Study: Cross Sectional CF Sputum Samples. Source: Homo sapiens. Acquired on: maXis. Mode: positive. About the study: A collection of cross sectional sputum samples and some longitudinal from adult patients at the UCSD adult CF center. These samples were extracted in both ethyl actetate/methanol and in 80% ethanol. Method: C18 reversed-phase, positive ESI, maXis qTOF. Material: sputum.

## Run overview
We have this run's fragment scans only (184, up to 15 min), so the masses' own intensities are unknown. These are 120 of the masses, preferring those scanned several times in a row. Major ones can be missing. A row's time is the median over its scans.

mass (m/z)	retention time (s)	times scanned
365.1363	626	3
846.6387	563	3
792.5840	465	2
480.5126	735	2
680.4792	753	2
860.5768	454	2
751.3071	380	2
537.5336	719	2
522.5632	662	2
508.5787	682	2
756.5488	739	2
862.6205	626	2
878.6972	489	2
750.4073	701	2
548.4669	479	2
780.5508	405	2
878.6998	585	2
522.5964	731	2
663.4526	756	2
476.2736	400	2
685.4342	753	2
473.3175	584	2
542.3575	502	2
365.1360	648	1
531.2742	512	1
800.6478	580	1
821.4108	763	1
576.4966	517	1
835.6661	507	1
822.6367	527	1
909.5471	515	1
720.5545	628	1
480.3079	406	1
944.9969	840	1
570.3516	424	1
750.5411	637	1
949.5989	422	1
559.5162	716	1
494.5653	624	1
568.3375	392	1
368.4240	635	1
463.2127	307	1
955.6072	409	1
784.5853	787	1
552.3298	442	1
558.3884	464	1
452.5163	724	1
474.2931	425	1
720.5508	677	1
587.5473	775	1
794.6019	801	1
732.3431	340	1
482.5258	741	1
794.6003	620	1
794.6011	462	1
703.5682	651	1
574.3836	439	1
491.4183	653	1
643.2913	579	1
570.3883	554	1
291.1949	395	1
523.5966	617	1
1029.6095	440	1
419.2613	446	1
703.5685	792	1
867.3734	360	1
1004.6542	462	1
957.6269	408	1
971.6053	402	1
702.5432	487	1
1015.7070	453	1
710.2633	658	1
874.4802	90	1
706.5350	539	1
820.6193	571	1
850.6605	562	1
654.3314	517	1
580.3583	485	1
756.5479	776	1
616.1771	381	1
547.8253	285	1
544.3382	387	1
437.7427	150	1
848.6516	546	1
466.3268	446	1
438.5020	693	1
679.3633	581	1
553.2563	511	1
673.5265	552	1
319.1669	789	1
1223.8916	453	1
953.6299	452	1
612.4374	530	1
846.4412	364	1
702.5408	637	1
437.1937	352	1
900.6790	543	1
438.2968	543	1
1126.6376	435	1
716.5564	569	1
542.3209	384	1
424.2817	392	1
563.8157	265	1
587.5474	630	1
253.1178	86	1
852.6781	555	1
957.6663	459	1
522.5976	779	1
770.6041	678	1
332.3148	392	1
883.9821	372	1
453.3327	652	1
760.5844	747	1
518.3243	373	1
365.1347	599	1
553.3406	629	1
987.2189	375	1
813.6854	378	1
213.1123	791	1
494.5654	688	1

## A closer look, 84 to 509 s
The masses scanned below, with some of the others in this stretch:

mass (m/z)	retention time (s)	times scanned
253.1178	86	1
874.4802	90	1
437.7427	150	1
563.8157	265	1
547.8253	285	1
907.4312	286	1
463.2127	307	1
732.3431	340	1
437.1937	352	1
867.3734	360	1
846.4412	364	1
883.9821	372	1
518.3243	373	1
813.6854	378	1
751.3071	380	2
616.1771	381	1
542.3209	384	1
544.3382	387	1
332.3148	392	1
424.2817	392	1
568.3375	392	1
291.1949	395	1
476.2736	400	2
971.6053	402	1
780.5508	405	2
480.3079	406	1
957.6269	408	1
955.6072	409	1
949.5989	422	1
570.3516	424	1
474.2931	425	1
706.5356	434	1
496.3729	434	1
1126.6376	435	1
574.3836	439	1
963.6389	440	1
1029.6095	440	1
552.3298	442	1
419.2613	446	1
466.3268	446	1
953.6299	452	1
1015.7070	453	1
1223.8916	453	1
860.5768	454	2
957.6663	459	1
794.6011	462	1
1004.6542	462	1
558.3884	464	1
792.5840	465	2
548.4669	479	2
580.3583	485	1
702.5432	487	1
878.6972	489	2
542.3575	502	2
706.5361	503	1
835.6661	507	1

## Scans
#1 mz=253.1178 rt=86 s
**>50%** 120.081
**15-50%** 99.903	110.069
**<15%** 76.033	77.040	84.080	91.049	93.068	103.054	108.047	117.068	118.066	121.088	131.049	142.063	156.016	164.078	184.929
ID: Likely formula C12H16N2O4 ([M+H]+, ion C12H17N2O4+). (p = 0.80).
Peaks:
  156.016 = C5H4N2O4+•
  131.049 = C9H7O+
  121.088 = C8H11N+•
  120.081 = C8H10N+
  118.066 = C8H8N+
  103.054 = C8H7+
  91.049 = C2H7N2O2+
  84.080 = C5H10N+

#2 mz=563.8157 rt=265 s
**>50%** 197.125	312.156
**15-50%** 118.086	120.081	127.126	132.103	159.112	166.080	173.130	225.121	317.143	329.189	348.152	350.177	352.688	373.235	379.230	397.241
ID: By mass alone: 132.103 C6H14NO2+, 120.081 C8H10N+, 118.086 C5H12NO2+. Possible markers: 120.081 (phenylalanine immonium). No confident formula. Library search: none.

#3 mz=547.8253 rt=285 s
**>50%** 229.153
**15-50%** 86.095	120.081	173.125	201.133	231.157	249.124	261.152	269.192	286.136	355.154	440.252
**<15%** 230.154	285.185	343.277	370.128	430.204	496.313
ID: By mass alone: 120.081 C8H10N+, 86.095 C5H12N+. Possible markers: 120.081 (phenylalanine immonium), 86.095 (leucine or isoleucine immonium). No confident formula. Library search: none.

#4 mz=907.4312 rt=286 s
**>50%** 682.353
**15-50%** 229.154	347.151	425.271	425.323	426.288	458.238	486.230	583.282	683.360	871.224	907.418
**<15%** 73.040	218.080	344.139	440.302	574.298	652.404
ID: By mass alone: 73.040 C2H5N2O+. No confident formula. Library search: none.

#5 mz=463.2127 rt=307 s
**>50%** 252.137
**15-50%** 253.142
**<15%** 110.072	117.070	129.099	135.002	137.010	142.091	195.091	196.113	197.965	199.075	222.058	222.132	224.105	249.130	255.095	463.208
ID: [M+H]+ of C28H31ClN2O2: desmethyl loperamide, CNC(=O)C(CCN1CCC(O)(c2ccc(Cl)cc2)CC1)(c1ccccc1)c1ccccc1. (p = 1.00).
Structure candidates for C28H31ClN2O2 [M+H]+, most likely first:
  desmethyl loperamide, CNC(=O)C(CCN1CCC(O)(c2ccc(Cl)cc2)CC1)(c1ccccc1)c1ccccc1 (100%)
  not listed (0%)
Peaks:
  252.137 = C17H18NO+ (*CCC(C(=O)NC)(c1ccccc1)c1ccccc1)
  199.075 = C13H11O2+
  196.113 = C14H14N+
  195.091 = C13H11N2+
  117.070 = C9H9+

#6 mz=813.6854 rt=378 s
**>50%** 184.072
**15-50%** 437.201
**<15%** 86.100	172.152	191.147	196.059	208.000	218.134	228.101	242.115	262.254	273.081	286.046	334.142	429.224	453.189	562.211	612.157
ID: [M+H]+ of SM 42:2;O2, C47H93N2O6P (rule-based lipid annotation).
Peaks:
  262.254 = C18H32N+
  242.115 = C8H21NO5P+
  208.000 = C5H7NO6P+

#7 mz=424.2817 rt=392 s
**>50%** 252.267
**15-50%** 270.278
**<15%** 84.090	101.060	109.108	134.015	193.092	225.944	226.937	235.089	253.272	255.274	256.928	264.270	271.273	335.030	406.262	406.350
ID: Ion formula probably C20H43NO6P+.

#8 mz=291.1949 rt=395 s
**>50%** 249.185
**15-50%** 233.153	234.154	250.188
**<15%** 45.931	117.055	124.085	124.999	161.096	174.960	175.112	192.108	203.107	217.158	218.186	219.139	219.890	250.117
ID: The ion is C18H27O3+. (p = 0.98).
Peaks:
  249.185 = C16H25O2+ loss of C2H2O
  233.153 = C15H21O2+ loss of C3H6O
  219.139 = C14H19O2+ loss of C4H8O
  217.158 = C15H21O+ loss of C3H6O2
  203.107 = C13H15O2+ loss of C5H12O
  175.112 = C12H15O+
  161.096 = C11H13O+
  117.055 = C5H9O3+

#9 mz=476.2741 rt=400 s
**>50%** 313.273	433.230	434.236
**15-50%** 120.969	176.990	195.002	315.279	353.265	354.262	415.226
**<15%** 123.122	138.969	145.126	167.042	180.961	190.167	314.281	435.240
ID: Probably LPE 16:0, C21H44NO7P, as [M+Na]+. (p = 0.81).
Peaks:
  433.230 = C19H39NaO7P+ loss of C2H5N
  353.265 = C19H38NaO4+
  313.273 = C19H37O3+
  195.002 = C3H9NaO6P+
  120.969 = C2H2O4P+

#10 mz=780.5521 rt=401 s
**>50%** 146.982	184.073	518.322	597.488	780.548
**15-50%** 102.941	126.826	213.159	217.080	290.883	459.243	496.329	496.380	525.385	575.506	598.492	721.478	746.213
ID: Ion formula probably C42H80NNaO8P+. (p = 0.52).
Peaks:
  780.548 = precursor
  721.478 = C39H71NaO8P+ loss of C3H9N
  146.982 = C2H5NaO4P+

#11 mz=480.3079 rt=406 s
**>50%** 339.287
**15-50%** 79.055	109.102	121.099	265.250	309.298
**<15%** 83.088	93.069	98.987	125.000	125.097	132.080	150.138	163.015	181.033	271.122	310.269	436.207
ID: The ion is C23H47NO7P+.

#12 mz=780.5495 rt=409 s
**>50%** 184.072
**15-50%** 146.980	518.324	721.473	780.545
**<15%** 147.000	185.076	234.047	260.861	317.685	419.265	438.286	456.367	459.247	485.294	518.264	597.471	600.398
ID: Probably PC 36:5, C44H78NO8P, as [M+H]+. (p = 0.80).
Peaks:
  780.545 = precursor
  600.398 = C32H59NO7P+
  518.324 = C26H49NO7P+
  456.367 = C26H50NO5+

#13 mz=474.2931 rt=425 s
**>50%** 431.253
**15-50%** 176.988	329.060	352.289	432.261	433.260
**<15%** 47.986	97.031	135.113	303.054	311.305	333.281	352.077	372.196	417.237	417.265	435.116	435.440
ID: Ion formula probably C22H46NNaO6P+. Another ion of the same compound would help confirm this.

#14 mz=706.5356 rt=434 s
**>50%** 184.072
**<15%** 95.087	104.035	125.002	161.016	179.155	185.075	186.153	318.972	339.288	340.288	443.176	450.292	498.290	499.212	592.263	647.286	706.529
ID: Lipid: PC 30:0 (C38H76NO8P, [M+H]+).
Peaks:
  339.288 = C21H39O3+
  95.087 = C7H11+

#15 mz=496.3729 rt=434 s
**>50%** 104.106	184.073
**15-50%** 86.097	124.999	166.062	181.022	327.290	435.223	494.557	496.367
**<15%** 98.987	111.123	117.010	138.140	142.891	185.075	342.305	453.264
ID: Tentatively the lipid LPC O-17:0 (C25H54NO6P, [M+H]+). (p = 0.57).
Peaks:
  327.290 = C20H39O3+
  166.062 = C5H13NO3P+
  124.999 = C2H6O4P+
  104.106 = C5H14NO+
  86.097 = C5H12N+

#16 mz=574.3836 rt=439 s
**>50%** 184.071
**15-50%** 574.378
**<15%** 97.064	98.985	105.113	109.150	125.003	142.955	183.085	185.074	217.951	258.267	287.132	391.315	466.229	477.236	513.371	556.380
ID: Ion formula probably C30H57NO7P+.

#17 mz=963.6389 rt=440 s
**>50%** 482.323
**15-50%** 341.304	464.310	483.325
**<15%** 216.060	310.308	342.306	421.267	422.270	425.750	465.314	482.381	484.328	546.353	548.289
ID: The ion is C46H97N2O14P2+. (p = 0.95).
Peaks:
  341.304 = C21H41O3+
  310.308 = C20H40NO+

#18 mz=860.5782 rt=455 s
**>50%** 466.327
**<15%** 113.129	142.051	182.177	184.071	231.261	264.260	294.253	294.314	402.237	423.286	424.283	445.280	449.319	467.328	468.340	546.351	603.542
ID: Ion formula probably C47H84NNaO9P+. Another ion of the same compound would help confirm this. (p = 0.53).
Peaks:
  546.351 = C26H54NNaO7P+
  294.314 = C20H40N+
  142.051 = C6H8NO3+

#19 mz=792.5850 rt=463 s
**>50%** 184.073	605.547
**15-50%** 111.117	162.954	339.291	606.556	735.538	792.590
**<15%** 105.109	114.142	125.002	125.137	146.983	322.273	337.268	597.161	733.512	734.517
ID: Tentatively the lipid PC O-38:6 (C46H82NO7P, [M+H]+). A better scan would help confirm this. (p = 0.58).
Peaks:
  792.590 = precursor
  734.517 = C42H73NO7P+ loss of C4H10
  733.512 = C43H74O7P+ loss of C3H9N
  606.556 = C35H77NO4P+
  605.547 = C39H73O4+
  339.291 = C21H39O3+
  322.273 = C20H36NO2+
  146.983 = C4H4O4P+
  111.117 = C8H15+

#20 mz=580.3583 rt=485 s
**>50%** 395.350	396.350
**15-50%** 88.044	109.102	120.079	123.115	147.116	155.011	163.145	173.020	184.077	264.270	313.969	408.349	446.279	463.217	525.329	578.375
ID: Tentatively the lipid LPS 22:1 (C28H54NO9P, [M+H]+). (p = 0.61).
Peaks:
  408.349 = C25H46NO3+
  396.350 = C24H46NO3+
  395.350 = C25H47O3+
  264.270 = C18H34N+
  173.020 = C3H10O6P+
  155.011 = C3H8O5P+
  147.116 = C11H15+
  109.102 = C8H13+

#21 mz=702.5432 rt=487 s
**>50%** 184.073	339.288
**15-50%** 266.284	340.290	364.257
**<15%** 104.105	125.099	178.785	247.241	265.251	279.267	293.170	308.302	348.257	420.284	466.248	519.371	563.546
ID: The ion is C39H77NO7P+. (p = 1.00).
Peaks:
  420.284 = C21H43NO5P+
  339.288 = C21H39O3+
  279.267 = C19H35O+
  266.284 = C18H36N+
  265.251 = C18H33O+
  247.241 = C18H31+

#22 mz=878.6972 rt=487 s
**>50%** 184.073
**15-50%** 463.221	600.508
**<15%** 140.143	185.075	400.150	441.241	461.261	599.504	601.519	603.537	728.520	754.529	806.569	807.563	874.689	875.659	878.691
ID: Level 3: PC O-44:5 | C52H96NO7P | [M+H]+. Only the total of carbons and double bonds is known.
Peaks:
  878.691 = precursor
  603.537 = C39H71O4+
  601.519 = C39H69O4+
  600.508 = C35H71NO4P+
  599.504 = C39H67O4+
  400.150 = C18H27NO7P+
  140.143 = C9H18N+

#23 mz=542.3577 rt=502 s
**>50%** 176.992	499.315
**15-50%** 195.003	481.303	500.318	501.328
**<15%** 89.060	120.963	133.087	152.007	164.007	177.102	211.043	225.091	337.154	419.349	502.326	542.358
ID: Tentatively the lipid LPE O-22:2 (C27H54NO6P, [M+Na]+). (p = 0.57).
Peaks:
  542.358 = precursor
  501.328 = C25H51NaO6P+ loss of C2H3N
  499.315 = C25H49NaO6P+ loss of C2H5N
  481.303 = C25H47NaO5P+ loss of C2H7NO
  419.349 = C25H48NaO3+
  195.003 = C3H9NaO6P+
  176.992 = C3H7NaO5P+

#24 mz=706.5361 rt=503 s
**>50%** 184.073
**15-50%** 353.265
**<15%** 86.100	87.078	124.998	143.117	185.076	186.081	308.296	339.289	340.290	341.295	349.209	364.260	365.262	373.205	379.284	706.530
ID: Level 3: PC 30:0 | C38H76NO8P | [M+H]+. Only the total of carbons and double bonds is known.
Peaks:
  706.530 = precursor
  379.284 = C23H39O4+
  339.289 = C21H39O3+

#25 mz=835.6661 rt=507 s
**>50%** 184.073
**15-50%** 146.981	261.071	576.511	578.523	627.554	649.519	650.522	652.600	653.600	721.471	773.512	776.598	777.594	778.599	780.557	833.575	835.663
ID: Likely formula C49H91N2O6P ([M+H]+, ion C49H92N2O6P+).

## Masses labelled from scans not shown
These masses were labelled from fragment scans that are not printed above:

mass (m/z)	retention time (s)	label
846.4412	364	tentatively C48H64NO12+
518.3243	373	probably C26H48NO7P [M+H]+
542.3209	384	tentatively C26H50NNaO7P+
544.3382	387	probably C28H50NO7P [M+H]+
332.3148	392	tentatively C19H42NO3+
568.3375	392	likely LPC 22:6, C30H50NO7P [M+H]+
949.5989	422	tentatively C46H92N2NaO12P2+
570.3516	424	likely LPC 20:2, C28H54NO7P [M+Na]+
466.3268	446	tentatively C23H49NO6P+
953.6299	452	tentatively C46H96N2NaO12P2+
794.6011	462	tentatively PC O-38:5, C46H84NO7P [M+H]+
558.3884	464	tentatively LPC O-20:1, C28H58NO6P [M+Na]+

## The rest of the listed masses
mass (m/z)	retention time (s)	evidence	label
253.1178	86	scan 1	probably C12H16N2O4 [M+H]+
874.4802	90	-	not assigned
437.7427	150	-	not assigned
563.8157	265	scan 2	not assigned
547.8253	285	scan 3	not assigned
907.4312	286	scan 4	not assigned
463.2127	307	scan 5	desmethyl loperamide, C28H31ClN2O2 [M+H]+
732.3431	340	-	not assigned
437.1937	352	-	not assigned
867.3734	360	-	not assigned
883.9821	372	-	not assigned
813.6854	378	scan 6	SM 42:2;O2, C47H93N2O6P [M+H]+
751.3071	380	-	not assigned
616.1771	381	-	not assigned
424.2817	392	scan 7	tentatively C20H43NO6P+
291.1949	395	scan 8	C18H27O3+
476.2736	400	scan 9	likely LPE 16:0, C21H44NO7P [M+Na]+
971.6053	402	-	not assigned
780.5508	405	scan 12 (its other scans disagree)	likely PC 36:5, C44H78NO8P [M+H]+
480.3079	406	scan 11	probably C23H47NO7P+
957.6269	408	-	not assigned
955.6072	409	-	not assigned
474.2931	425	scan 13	tentatively C22H46NNaO6P+
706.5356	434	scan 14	PC 30:0, C38H76NO8P [M+H]+
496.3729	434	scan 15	tentatively LPC O-17:0, C25H54NO6P [M+H]+
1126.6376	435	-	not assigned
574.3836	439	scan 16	tentatively C30H57NO7P+
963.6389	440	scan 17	C46H97N2O14P2+
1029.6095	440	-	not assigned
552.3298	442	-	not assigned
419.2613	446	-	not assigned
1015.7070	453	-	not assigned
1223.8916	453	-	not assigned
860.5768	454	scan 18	tentatively C47H84NNaO9P+
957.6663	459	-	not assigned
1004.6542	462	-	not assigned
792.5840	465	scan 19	tentatively PC O-38:6, C46H82NO7P [M+H]+
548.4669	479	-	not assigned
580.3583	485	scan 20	tentatively LPS 22:1, C28H54NO9P [M+H]+
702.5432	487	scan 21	C39H77NO7P+
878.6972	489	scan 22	PC O-44:5, C52H96NO7P [M+H]+
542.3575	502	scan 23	tentatively LPE O-22:2, C27H54NO6P [M+Na]+
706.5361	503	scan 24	PC 30:0, C38H76NO8P [M+H]+
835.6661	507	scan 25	probably C49H91N2O6P [M+H]+